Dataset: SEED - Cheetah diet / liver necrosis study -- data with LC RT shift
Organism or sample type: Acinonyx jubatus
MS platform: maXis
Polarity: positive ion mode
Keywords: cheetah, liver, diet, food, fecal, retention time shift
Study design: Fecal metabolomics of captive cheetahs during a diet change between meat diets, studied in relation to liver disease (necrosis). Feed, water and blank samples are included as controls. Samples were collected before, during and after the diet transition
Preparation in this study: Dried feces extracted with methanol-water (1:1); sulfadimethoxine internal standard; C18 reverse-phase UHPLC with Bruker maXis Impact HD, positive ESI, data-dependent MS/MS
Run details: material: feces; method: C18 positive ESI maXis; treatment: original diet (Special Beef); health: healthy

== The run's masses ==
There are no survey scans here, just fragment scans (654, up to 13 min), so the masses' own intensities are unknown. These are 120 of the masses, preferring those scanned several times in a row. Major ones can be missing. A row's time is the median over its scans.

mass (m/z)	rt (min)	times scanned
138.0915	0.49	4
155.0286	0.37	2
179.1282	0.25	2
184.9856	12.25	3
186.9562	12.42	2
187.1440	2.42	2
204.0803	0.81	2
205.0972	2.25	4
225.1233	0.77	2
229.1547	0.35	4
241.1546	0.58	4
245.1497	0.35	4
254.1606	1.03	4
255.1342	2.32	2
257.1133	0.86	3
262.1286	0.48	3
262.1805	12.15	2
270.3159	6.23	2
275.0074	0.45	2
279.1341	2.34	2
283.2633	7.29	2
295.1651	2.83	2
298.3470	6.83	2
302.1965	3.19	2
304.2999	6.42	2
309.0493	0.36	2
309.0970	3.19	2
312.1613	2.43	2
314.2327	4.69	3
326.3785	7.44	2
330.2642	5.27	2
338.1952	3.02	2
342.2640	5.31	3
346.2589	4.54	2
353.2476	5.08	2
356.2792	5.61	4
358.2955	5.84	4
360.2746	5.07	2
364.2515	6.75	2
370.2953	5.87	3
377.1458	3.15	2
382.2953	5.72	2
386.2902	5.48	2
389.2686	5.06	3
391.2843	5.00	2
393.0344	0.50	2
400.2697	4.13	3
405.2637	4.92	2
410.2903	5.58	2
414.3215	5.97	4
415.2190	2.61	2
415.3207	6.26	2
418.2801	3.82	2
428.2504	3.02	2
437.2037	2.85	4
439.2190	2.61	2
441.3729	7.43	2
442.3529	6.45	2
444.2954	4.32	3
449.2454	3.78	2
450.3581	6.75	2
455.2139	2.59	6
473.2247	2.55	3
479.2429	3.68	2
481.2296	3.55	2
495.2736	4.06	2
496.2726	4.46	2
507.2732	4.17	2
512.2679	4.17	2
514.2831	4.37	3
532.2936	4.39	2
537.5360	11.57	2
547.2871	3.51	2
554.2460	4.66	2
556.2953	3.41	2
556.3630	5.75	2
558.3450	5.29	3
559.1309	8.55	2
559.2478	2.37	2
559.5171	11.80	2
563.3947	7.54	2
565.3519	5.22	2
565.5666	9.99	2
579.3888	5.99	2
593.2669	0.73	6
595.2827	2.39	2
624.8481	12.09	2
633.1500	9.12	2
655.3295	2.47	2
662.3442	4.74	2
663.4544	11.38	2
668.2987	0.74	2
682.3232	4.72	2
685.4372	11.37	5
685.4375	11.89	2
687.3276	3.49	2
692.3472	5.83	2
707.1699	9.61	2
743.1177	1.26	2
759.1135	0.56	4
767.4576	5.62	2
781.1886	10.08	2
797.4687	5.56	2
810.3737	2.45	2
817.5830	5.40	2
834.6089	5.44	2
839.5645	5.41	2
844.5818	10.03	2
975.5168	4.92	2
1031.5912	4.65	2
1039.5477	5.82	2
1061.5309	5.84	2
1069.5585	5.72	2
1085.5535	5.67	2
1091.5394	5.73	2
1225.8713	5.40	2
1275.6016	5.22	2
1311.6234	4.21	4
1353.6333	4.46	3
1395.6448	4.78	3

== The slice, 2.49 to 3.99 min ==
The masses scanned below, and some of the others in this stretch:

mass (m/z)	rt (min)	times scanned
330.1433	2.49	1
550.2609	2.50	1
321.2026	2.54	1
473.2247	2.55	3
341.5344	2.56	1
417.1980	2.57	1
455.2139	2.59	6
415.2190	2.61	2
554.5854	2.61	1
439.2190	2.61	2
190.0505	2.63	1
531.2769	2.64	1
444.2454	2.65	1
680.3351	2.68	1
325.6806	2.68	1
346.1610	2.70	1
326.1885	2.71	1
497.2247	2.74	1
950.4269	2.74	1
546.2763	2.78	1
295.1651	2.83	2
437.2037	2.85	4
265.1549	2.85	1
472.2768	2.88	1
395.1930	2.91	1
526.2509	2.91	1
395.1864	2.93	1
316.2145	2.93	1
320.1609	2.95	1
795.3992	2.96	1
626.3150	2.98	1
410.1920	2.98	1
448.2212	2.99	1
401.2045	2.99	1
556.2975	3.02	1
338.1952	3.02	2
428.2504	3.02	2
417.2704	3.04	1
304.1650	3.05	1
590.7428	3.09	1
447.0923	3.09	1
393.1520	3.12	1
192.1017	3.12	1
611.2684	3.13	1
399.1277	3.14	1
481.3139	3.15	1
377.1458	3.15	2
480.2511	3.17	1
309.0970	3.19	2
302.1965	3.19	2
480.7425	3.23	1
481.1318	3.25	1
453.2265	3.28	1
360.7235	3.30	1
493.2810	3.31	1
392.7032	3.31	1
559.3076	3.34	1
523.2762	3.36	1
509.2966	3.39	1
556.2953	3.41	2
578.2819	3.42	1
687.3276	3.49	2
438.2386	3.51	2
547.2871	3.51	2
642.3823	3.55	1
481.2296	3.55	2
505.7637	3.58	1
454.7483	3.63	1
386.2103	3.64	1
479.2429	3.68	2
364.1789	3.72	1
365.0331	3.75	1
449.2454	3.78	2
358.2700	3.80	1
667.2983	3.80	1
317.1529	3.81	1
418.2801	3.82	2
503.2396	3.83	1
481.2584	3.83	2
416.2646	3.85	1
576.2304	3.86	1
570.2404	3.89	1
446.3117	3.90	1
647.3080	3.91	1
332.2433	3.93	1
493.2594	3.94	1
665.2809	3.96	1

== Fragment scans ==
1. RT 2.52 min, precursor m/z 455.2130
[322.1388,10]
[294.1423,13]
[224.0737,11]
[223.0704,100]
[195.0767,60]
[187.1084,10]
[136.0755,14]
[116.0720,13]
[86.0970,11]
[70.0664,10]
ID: Small ions: 136.0755 C8H10NO+. Formula: undetermined. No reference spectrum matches.

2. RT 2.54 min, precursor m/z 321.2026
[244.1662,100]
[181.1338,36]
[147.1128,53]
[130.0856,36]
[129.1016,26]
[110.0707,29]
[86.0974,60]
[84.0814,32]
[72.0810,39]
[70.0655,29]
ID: Small ions: 147.1128 C6H15N2O2+, 72.0810 C4H10N+, 70.0655 C4H8N+. Often a marker: 70.0655 (proline immonium); isomers are possible. Formula: undetermined. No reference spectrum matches.

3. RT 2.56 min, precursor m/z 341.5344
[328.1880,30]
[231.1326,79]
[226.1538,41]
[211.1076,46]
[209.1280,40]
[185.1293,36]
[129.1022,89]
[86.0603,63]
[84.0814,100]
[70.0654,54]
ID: Small ions: 129.1022 C6H13N2O+, 86.0603 C4H8NO+, 70.0654 C4H8N+. Often a marker: 70.0654 (proline immonium); isomers are possible. Formula: undetermined. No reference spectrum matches.

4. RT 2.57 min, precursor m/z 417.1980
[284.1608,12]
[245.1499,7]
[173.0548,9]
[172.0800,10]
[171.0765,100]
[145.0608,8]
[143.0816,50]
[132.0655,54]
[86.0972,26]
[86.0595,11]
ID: Ion C17H29N4O8+, likely [M+H]+ of C17H28N4O8; structure open. (p = 0.97).
Possible structures for C17H28N4O8 [M+H]+ (probability): CC(C)CC(NC(=O)CNC(=O)C(N)CC(=O)O)C(=O)N1CC(O)CC1C(=O)O (in silico) 7%; CCC(C)C(NC(=O)C(CC(=O)O)NC(=O)CN)C(=O)N1CC(O)CC1C(=O)O (in silico) 4%; none of these 89%
Fragment ions: 86.0595: C4H8NO+; 86.0972: C5H12N+; 132.0655: C5H10NO3+; 143.0816: C6H11N2O2+; 145.0608: C5H9N2O3+; 171.0765: C7H11N2O3+; 173.0548: C6H9N2O4+; 245.1499: C11H21N2O4+; 284.1608: C13H22N3O4+

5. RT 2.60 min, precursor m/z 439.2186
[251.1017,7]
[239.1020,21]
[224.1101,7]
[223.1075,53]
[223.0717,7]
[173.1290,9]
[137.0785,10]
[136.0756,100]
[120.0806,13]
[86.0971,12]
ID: Ion C20H31N4O7+, likely [M+H]+ of C20H30N4O7; structure open. (p = 0.99).
Possible structures for C20H30N4O7 [M+H]+ (probability): CC(C)CC(N)C(=O)NC(CO)C(=O)NC(Cc1ccc(O)cc1)C(=O)NCC(=O)O (in silico) 11%; CCC(C)C(N)C(=O)NC(CO)C(=O)NC(Cc1ccc(O)cc1)C(=O)NCC(=O)O (in silico) 6%; none of these 83%
Fragment ions: 86.0971: C5H12N+; 120.0806: C8H10N+; 136.0756: C8H10NO+; 173.1290: C8H17N2O2+; 223.0717: C10H11N2O4+; 223.1075: C11H15N2O3+; 239.1020: C11H15N2O4+

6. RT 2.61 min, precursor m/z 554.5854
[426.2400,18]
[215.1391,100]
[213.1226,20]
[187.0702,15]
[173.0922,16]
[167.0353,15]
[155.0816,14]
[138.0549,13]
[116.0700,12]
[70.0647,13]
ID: Small ions: 173.0922 C7H13N2O3+, 155.0816 C7H11N2O2+, 138.0549 C7H8NO2+, 70.0647 C4H8N+. Formula: undetermined. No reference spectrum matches.

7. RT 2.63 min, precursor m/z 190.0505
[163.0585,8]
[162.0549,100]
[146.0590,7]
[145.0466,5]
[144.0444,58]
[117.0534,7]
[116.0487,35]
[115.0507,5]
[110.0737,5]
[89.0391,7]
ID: Neutral losses: CO to 162.0549, CH2O2 to 144.0444. Small ions: 115.0507 C4H7N2O2+, 89.0391 C7H5+. Formula: undetermined. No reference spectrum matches.

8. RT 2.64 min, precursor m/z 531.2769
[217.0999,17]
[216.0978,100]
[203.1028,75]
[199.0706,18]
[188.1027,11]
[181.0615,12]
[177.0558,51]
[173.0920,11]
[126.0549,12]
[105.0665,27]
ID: Ion C22H39N6O9+, likely [M+H]+ of C22H38N6O9; structure open. (p = 0.91). Likely class: Polypeptides. A better scan would help confirm this.
Fragment ions: 105.0665: C3H9N2O2+; 126.0549: C6H8NO2+; 173.0920: C7H13N2O3+; 181.0615: C8H9N2O3+; 188.1027: C7H14N3O3+; 199.0706: C8H11N2O4+; 203.1028: C8H15N2O4+; 216.0978: C8H14N3O4+

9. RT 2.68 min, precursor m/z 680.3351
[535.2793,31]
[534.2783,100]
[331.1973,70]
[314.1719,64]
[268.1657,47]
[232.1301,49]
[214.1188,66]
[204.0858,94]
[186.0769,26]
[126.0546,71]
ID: Neutral losses: C6H10O4 to 534.2783. Small ions: 126.0546 C6H8NO2+. Formula: undetermined. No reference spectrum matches.

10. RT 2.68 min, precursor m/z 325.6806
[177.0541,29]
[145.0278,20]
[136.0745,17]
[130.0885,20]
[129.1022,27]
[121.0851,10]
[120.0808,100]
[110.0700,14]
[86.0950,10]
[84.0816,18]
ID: Small ions: 120.0808 C8H10N+. Often a marker: 120.0808 (phenylalanine immonium); isomers are possible. Formula: undetermined. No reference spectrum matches.

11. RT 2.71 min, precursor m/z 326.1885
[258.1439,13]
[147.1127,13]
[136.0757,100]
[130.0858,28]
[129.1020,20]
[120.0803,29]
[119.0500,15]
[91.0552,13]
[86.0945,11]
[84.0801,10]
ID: Small ions: 147.1127 C6H15N2O2+, 136.0757 C8H10NO+, 129.1020 C6H13N2O+. Often a marker: 136.0757 (tyrosine immonium); isomers are possible. Formula: undetermined. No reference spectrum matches.

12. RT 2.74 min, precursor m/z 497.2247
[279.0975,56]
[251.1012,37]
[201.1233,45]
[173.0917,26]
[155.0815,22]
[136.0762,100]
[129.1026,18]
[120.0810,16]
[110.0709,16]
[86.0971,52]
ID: Best ion formula, uncertain: C22H33N4O9+. (p = 0.53). Likely class: Polypeptides.
Fragment ions: 86.0971: C5H12N+; 110.0709: C5H8N3+; 120.0810: C8H10N+; 129.1026: C6H13N2O+; 136.0762: C8H10NO+; 155.0815: C7H11N2O2+; 173.0917: C7H13N2O3+; 201.1233: C9H17N2O3+; 279.0975: C13H15N2O5+

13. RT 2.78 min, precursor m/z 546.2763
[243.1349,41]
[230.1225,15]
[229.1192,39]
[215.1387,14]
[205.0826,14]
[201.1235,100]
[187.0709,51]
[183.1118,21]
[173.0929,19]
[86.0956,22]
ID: Best ion formula, uncertain: C23H40N5O10+. The call may need more than this one scan. (p = 0.55).
Fragment ions: 86.0956: C5H12N+; 173.0929: C7H13N2O3+; 183.1118: C7H13N5O+•; 187.0709: C7H11N2O4+; 201.1235: C9H17N2O3+; 205.0826: C7H13N2O5+; 215.1387: C10H19N2O3+; 229.1192: C10H17N2O4+; 243.1349: C11H19N2O4+

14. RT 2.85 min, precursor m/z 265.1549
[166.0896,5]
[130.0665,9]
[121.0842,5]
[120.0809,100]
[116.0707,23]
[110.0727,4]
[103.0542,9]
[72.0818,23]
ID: [M+H]+ of C14H20N2O3; best candidate, uncertain: 2-(5-aminopentanoylamino)-3-phenylpropanoic acid, NCCCCC(=O)NC(Cc1ccccc1)C(=O)O. (p = 0.69). Likely class: Carboxylic acids and derivatives. A better scan would help confirm this.
Possible structures for C14H20N2O3 [M+H]+ (probability): 2-(5-aminopentanoylamino)-3-phenylpropanoic acid, NCCCCC(=O)NC(Cc1ccccc1)C(=O)O 69%; none of these 31%
Fragment ions: 72.0818: C4H10N+; 103.0542: C8H7+; 116.0707: C5H10NO2+; 120.0809: C8H10N+

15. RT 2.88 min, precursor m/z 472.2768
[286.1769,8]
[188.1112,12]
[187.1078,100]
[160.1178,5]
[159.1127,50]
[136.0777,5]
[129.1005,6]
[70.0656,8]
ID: Best ion formula, uncertain: C21H38N5O7+. (p = 0.53).
Fragment ions: 70.0656: C4H8N+; 159.1127: C7H15N2O2+; 187.1078: C8H15N2O3+; 286.1769: C13H24N3O4+

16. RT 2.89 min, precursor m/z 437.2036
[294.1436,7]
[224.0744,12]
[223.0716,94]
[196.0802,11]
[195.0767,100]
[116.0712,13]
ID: Best ion formula, uncertain: C20H29N4O7+. (p = 0.58).
Fragment ions: 116.0712: C5H10NO2+; 195.0767: C9H11N2O3+; 223.0716: C10H11N2O4+

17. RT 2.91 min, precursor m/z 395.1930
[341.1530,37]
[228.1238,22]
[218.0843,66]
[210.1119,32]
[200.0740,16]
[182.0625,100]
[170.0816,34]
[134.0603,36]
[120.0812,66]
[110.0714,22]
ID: Best ion formula, uncertain: C18H27N4O6+. A better scan would help confirm this. (p = 0.84).
Fragment ions: 110.0714: C5H8N3+; 120.0812: C8H10N+; 134.0603: C8H8NO+; 170.0816: C8H12NO3+; 210.1119: C11H16NO3+; 218.0843: C15H10N2+•; 228.1238: C11H18NO4+

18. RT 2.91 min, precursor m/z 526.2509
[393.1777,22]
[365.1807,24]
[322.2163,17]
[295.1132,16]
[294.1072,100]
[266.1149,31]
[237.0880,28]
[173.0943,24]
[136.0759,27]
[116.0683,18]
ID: Small ions: 136.0759 C8H10NO+. Often a marker: 136.0759 (tyrosine immonium); isomers are possible. Formula: undetermined. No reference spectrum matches.

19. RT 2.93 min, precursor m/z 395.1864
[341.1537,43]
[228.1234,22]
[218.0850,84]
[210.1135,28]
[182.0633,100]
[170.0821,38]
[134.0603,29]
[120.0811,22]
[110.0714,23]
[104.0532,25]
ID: Small ions: 120.0811 C8H10N+, 110.0714 C5H8N3+. Often a marker: 120.0811 (phenylalanine immonium), 110.0714 (histidine immonium); isomers are possible. Formula: undetermined. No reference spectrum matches.

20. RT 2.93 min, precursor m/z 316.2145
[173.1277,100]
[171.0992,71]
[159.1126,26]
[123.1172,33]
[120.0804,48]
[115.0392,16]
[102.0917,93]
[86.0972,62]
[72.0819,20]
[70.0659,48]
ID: Small ions: 123.1172 C9H15+, 115.0392 C5H7O3+, 102.0917 C5H12NO+. Formula: undetermined. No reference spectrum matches.

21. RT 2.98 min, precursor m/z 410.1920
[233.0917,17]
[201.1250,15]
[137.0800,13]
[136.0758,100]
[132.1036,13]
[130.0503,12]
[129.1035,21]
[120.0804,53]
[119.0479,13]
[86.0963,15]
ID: [M+H]+ of C19H27N3O7; a weak lead is Tyr-Asp-Leu, CC(C)CC(NC(=O)C(CC(=O)O)NC(=O)C(N)Cc1ccc(O)cc1)C(=O)O or something close to it. (p = 0.50).
Possible structures for C19H27N3O7 [M+H]+ (probability): Tyr-Asp-Leu, CC(C)CC(NC(=O)C(CC(=O)O)NC(=O)C(N)Cc1ccc(O)cc1)C(=O)O 21%; Tyr-Asp-Ile, CCC(C)C(NC(=O)C(CC(=O)O)NC(=O)C(N)Cc1ccc(O)cc1)C(=O)O 15%; Asp-Tyr-Ile, CCC(C)C(NC(=O)C(Cc1ccc(O)cc1)NC(=O)C(N)CC(=O)O)C(=O)O 11%; Tyr-Leu-Asp, CC(C)CC(NC(=O)C(N)Cc1ccc(O)cc1)C(=O)NC(CC(=O)O)C(=O)O 8%; Asp-Tyr-Leu, CC(C)CC(NC(=O)C(Cc1ccc(O)cc1)NC(=O)C(N)CC(=O)O)C(=O)O 5%; none of these 40%
Fragment ions: 86.0963: C5H12N+; 119.0479: C6H5N3+•; 120.0804: C8H10N+; 130.0503: C5H8NO3+; 136.0758: C8H10NO+; 233.0917: C12H13N2O3+

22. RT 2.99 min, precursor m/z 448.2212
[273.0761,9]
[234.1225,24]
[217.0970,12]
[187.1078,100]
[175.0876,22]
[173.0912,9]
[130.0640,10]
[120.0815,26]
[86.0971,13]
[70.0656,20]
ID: Small ions: 70.0656 C4H8N+. Often a marker: 70.0656 (proline immonium); isomers are possible. Formula: undetermined. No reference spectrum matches.

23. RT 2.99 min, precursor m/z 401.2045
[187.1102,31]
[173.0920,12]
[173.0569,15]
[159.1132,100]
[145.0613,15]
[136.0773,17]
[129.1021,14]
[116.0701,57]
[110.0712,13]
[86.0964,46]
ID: Small ions: 173.0920 C7H13N2O3+, 159.1132 C7H15N2O2+, 145.0613 C5H9N2O3+, 129.1021 C6H13N2O+, 110.0712 C5H8N3+, 86.0964 C5H12N+. Often a marker: 86.0964 (leucine or isoleucine immonium); isomers are possible. Formula: undetermined. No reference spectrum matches.

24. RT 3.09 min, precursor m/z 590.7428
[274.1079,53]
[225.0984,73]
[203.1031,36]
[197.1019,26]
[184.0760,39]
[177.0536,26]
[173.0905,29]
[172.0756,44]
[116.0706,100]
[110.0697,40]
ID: Small ions: 116.0706 C5H10NO2+. Formula: undetermined. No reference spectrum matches.

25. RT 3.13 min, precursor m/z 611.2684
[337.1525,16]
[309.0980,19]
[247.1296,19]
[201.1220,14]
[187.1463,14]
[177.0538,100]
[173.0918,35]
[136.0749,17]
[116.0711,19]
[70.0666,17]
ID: Small ions: 173.0918 C7H13N2O3+, 116.0711 C5H10NO2+. Formula: undetermined. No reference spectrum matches.

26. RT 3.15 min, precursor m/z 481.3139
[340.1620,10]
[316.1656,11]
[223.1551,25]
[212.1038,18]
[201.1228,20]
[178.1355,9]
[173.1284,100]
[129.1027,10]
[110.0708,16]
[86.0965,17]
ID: Small ions: 173.1284 C8H17N2O2+, 129.1027 C6H13N2O+, 86.0965 C5H12N+. Often a marker: 86.0965 (leucine or isoleucine immonium); isomers are possible. Formula: undetermined. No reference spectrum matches.

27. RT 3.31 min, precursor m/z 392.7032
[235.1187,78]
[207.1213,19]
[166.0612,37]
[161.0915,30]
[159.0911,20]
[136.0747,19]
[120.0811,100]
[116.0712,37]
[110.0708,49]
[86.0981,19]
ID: Small ions: 120.0811 C8H10N+. Often a marker: 120.0811 (phenylalanine immonium); isomers are possible. Formula: undetermined. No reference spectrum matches.

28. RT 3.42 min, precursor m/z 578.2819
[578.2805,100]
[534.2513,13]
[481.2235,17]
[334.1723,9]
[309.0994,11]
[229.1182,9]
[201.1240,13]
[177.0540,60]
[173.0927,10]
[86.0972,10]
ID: Ion C27H40N5O9+, likely [M+H]+ of C27H39N5O9; structure open. (p = 0.92). Likely class: Polypeptides. A better scan would help confirm this.
Possible structures for C27H39N5O9 [M+H]+ (probability): CC(C)CC(NC(=O)C(Cc1ccccc1)NC(=O)C(N)CC(=O)O)C(=O)N1CCCC1C(=O)NC(CO)C(=O)O (in silico) 10%; CCC(C)C(NC(=O)C(Cc1ccccc1)NC(=O)C(N)CC(=O)O)C(=O)N1CCCC1C(=O)NC(CO)C(=O)O (in silico) 6%; none of these 84%
Fragment ions: 86.0972: C5H12N+; 173.0927: C7H13N2O3+; 177.0540: C10H9O3+; 201.1240: C9H17N2O3+; 229.1182: C10H17N2O4+; 334.1723: C12H24N5O6+; 578.2805: C27H40N5O9+ (precursor)

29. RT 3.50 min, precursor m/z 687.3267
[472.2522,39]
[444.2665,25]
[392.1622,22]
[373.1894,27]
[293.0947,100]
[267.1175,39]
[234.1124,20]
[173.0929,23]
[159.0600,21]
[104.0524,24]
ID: Formula: undetermined. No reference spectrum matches.

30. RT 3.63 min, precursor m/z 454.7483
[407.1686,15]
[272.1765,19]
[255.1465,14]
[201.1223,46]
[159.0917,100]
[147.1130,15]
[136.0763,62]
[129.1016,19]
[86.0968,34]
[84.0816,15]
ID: Small ions: 159.0917 C10H11N2+, 147.1130 C6H15N2O2+, 86.0968 C5H12N+. Often a marker: 159.0917 (tryptophan immonium), 86.0968 (leucine or isoleucine immonium); isomers are possible. Formula: undetermined. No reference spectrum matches.

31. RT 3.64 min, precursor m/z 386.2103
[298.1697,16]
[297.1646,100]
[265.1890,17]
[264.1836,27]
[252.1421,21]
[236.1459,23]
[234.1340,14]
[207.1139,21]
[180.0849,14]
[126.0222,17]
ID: Formula: undetermined. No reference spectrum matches.

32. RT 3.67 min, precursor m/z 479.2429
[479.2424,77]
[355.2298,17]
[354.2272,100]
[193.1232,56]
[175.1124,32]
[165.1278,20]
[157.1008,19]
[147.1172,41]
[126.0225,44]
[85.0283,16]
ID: Small ions: 165.1278 C11H17O+, 157.1008 C12H13+, 147.1172 C11H15+, 85.0283 C4H5O2+. Formula: undetermined. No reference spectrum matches.

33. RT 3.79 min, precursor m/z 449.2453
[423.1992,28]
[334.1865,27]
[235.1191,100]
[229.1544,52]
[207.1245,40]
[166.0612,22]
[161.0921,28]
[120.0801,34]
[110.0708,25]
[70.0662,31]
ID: Reads as magnesium adduct ion (MgC17H37N4O8+). (p = 0.81)

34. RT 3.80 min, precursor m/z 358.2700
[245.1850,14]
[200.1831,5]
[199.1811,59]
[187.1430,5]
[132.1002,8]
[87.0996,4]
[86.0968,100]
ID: Ion C18H36N3O4+, likely [M+H]+ of C18H35N3O4; structure open. (p = 0.97).
Possible structures for C18H35N3O4 [M+H]+ (probability): Leu-leu-leu, CC(C)CC(N)C(=O)NC(CC(C)C)C(=O)NC(CC(C)C)C(=O)O 15%; Ile-Ile-Ile, CCC(C)C(N)C(=O)NC(C(=O)NC(C(=O)O)C(C)CC)C(C)CC 4%; none of these 81%
Fragment ions: 86.0968: C5H12N+; 199.1811: C11H23N2O+

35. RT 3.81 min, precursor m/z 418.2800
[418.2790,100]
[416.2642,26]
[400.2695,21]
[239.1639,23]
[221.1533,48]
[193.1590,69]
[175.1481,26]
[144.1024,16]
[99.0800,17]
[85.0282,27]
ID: Ion C21H40NO7+, likely [M+H]+ of C21H39NO7; structure open. (p = 0.79).
Fragment ions: 85.0282: C4H5O2+; 99.0800: C6H11O+; 144.1024: C7H14NO2+; 175.1481: C13H19+; 193.1590: C13H21O+; 221.1533: C14H21O2+; 239.1639: C14H23O3+; 400.2695: C21H38NO6+ loss of H2O; 418.2790: C21H40NO7+ (precursor)

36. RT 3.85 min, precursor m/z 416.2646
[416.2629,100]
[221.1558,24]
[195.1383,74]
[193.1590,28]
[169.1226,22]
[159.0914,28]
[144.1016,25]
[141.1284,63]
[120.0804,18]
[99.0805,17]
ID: Best ion formula, uncertain: C21H38NO7+. Another ion of the same compound would help confirm this. (p = 0.69).
Fragment ions: 99.0805: C6H11O+; 120.0804: C8H10N+; 141.1284: C9H17O+; 144.1016: C7H14NO2+; 169.1226: C10H17O2+; 193.1590: C13H21O+; 195.1383: C12H19O2+; 416.2629: C21H38NO7+ (precursor)

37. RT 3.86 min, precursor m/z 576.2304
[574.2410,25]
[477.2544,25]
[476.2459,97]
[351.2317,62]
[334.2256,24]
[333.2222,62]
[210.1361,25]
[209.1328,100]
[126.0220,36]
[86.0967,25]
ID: Best ion formula, uncertain: C26H42NO9S2+. (p = 0.69).
Fragment ions: 86.0967: C5H12N+; 126.0220: C2H8NO3S+; 209.1328: C16H17+; 333.2222: C24H29O+; 351.2317: C24H31O2+; 476.2459: C26H38NO5S+; 477.2544: C26H39NO5S+•

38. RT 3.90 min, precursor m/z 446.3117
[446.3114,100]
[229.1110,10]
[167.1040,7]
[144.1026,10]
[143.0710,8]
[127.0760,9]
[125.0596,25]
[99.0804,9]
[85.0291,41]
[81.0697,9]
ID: Ion C23H44NO7+, likely [M+H]+ of C23H43NO7; structure open. (p = 0.83).
Fragment ions: 81.0697: C6H9+; 85.0291: C4H5O2+; 99.0804: C6H11O+; 125.0596: C7H9O2+; 127.0760: C7H11O2+; 143.0710: C7H11O3+; 144.1026: C7H14NO2+; 446.3114: C23H44NO7+ (precursor)

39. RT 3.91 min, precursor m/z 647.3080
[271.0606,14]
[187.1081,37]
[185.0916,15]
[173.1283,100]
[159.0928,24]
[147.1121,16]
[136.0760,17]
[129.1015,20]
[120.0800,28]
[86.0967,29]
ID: Small ions: 173.1283 C8H17N2O2+, 136.0760 C8H10NO+, 86.0967 C5H12N+. Often a marker: 136.0760 (tyrosine immonium), 86.0967 (leucine or isoleucine immonium); isomers are possible. Formula: undetermined. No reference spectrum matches.

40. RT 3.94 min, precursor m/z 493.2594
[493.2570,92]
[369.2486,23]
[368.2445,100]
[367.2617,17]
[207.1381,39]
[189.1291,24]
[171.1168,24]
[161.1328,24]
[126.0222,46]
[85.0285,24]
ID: Small ions: 171.1168 C13H15+, 161.1328 C12H17+, 85.0285 C4H5O2+. Formula: undetermined. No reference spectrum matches.

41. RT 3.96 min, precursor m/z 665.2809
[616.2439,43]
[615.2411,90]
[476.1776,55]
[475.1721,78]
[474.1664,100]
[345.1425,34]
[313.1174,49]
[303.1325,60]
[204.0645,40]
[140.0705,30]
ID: Ion C34H41N4O10+, likely [M+H]+ of C34H40N4O10; structure open. (p = 0.90). Likely class: Tetrapyrroles and derivatives.
Fragment ions: 140.0705: C7H10NO2+; 204.0645: C9H8N4O2+•; 345.1425: C15H23NO8+•; 474.1664: C26H24N3O6+; 475.1721: C23H27N2O9+

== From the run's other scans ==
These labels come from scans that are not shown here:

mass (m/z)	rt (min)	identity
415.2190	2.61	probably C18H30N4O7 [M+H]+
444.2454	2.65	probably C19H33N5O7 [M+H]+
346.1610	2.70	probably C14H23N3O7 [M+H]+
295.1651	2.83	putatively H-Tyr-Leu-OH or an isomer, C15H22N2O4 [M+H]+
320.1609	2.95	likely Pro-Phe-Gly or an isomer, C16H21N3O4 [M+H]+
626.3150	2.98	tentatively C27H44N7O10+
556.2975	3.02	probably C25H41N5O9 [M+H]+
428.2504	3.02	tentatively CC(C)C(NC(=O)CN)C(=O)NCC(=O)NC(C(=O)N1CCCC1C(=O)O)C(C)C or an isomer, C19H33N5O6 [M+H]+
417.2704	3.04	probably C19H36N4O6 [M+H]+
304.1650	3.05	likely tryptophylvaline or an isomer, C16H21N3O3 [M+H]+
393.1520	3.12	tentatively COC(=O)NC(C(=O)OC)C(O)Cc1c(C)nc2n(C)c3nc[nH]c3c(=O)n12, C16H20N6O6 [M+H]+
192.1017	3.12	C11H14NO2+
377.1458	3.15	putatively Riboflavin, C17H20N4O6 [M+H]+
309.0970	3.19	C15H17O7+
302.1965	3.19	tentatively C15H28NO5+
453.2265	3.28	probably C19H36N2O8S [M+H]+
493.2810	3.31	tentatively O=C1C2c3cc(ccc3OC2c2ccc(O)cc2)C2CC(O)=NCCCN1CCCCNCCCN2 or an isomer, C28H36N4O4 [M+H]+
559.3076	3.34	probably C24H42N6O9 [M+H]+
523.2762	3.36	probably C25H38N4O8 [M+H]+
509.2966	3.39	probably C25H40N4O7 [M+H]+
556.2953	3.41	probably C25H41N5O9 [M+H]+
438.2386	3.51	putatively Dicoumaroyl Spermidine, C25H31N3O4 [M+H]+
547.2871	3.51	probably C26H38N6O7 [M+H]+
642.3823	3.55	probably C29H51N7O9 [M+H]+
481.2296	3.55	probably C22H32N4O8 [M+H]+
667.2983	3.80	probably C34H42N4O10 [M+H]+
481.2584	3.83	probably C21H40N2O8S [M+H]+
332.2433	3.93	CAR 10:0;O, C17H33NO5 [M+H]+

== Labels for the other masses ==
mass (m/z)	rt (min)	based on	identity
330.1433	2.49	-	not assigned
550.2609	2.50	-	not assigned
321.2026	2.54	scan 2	not assigned
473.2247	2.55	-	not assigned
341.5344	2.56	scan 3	not assigned
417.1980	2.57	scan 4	probably C17H28N4O8 [M+H]+
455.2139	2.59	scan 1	not assigned
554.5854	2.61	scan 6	not assigned
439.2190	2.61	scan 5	probably C20H30N4O7 [M+H]+
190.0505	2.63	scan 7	not assigned
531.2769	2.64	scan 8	probably C22H38N6O9 [M+H]+
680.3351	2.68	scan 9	not assigned
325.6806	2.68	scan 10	not assigned
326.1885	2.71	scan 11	not assigned
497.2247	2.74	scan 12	tentatively C22H33N4O9+
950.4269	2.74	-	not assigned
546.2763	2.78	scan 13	tentatively C23H40N5O10+
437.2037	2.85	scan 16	tentatively C20H29N4O7+
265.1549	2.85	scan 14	tentatively 2-(5-aminopentanoylamino)-3-phenylpropanoic acid, C14H20N2O3 [M+H]+
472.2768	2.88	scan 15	tentatively C21H38N5O7+
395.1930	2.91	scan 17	tentatively C18H27N4O6+
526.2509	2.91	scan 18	not assigned
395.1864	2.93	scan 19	not assigned
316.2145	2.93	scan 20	not assigned
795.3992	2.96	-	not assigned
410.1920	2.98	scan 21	tentatively Tyr-Asp-Leu or an isomer, C19H27N3O7 [M+H]+
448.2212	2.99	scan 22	not assigned
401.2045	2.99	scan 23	not assigned
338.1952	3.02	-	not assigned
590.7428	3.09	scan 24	not assigned
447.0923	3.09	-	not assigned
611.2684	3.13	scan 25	not assigned
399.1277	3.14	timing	probably [M+Na]+ of the molecule that gives 377.1458 (putatively Riboflavin)
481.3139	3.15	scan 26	not assigned
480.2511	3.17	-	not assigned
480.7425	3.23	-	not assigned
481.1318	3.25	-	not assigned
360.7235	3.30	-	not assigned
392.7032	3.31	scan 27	not assigned
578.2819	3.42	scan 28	probably C27H39N5O9 [M+H]+
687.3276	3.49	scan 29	not assigned
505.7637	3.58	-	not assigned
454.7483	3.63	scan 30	not assigned
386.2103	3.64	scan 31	not assigned
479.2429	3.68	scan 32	not assigned
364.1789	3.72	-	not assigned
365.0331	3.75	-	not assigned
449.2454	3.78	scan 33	probably a magnesium adduct ion
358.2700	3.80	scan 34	probably C18H35N3O4 [M+H]+
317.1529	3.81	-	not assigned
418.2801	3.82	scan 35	probably C21H39NO7 [M+H]+
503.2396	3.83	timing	probably [M+Na]+ of the molecule that gives 481.2584 (C21H40N2O8S)
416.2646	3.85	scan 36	tentatively C21H38NO7+
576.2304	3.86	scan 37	tentatively C26H42NO9S2+
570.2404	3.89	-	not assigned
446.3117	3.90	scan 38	probably C23H43NO7 [M+H]+
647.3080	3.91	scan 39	not assigned
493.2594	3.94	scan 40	not assigned
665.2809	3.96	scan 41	probably C34H40N4O10 [M+H]+

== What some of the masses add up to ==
- At 3.15 min, 2 masses probably come from one molecule, putatively Riboflavin (C17H20N4O6): 377.1458 [M+H]+ and 399.1277 [M+Na]+.
- At 3.83 min, 2 masses probably come from one molecule, C21H40N2O8S: 481.2584 [M+H]+ and 503.2396 [M+Na]+.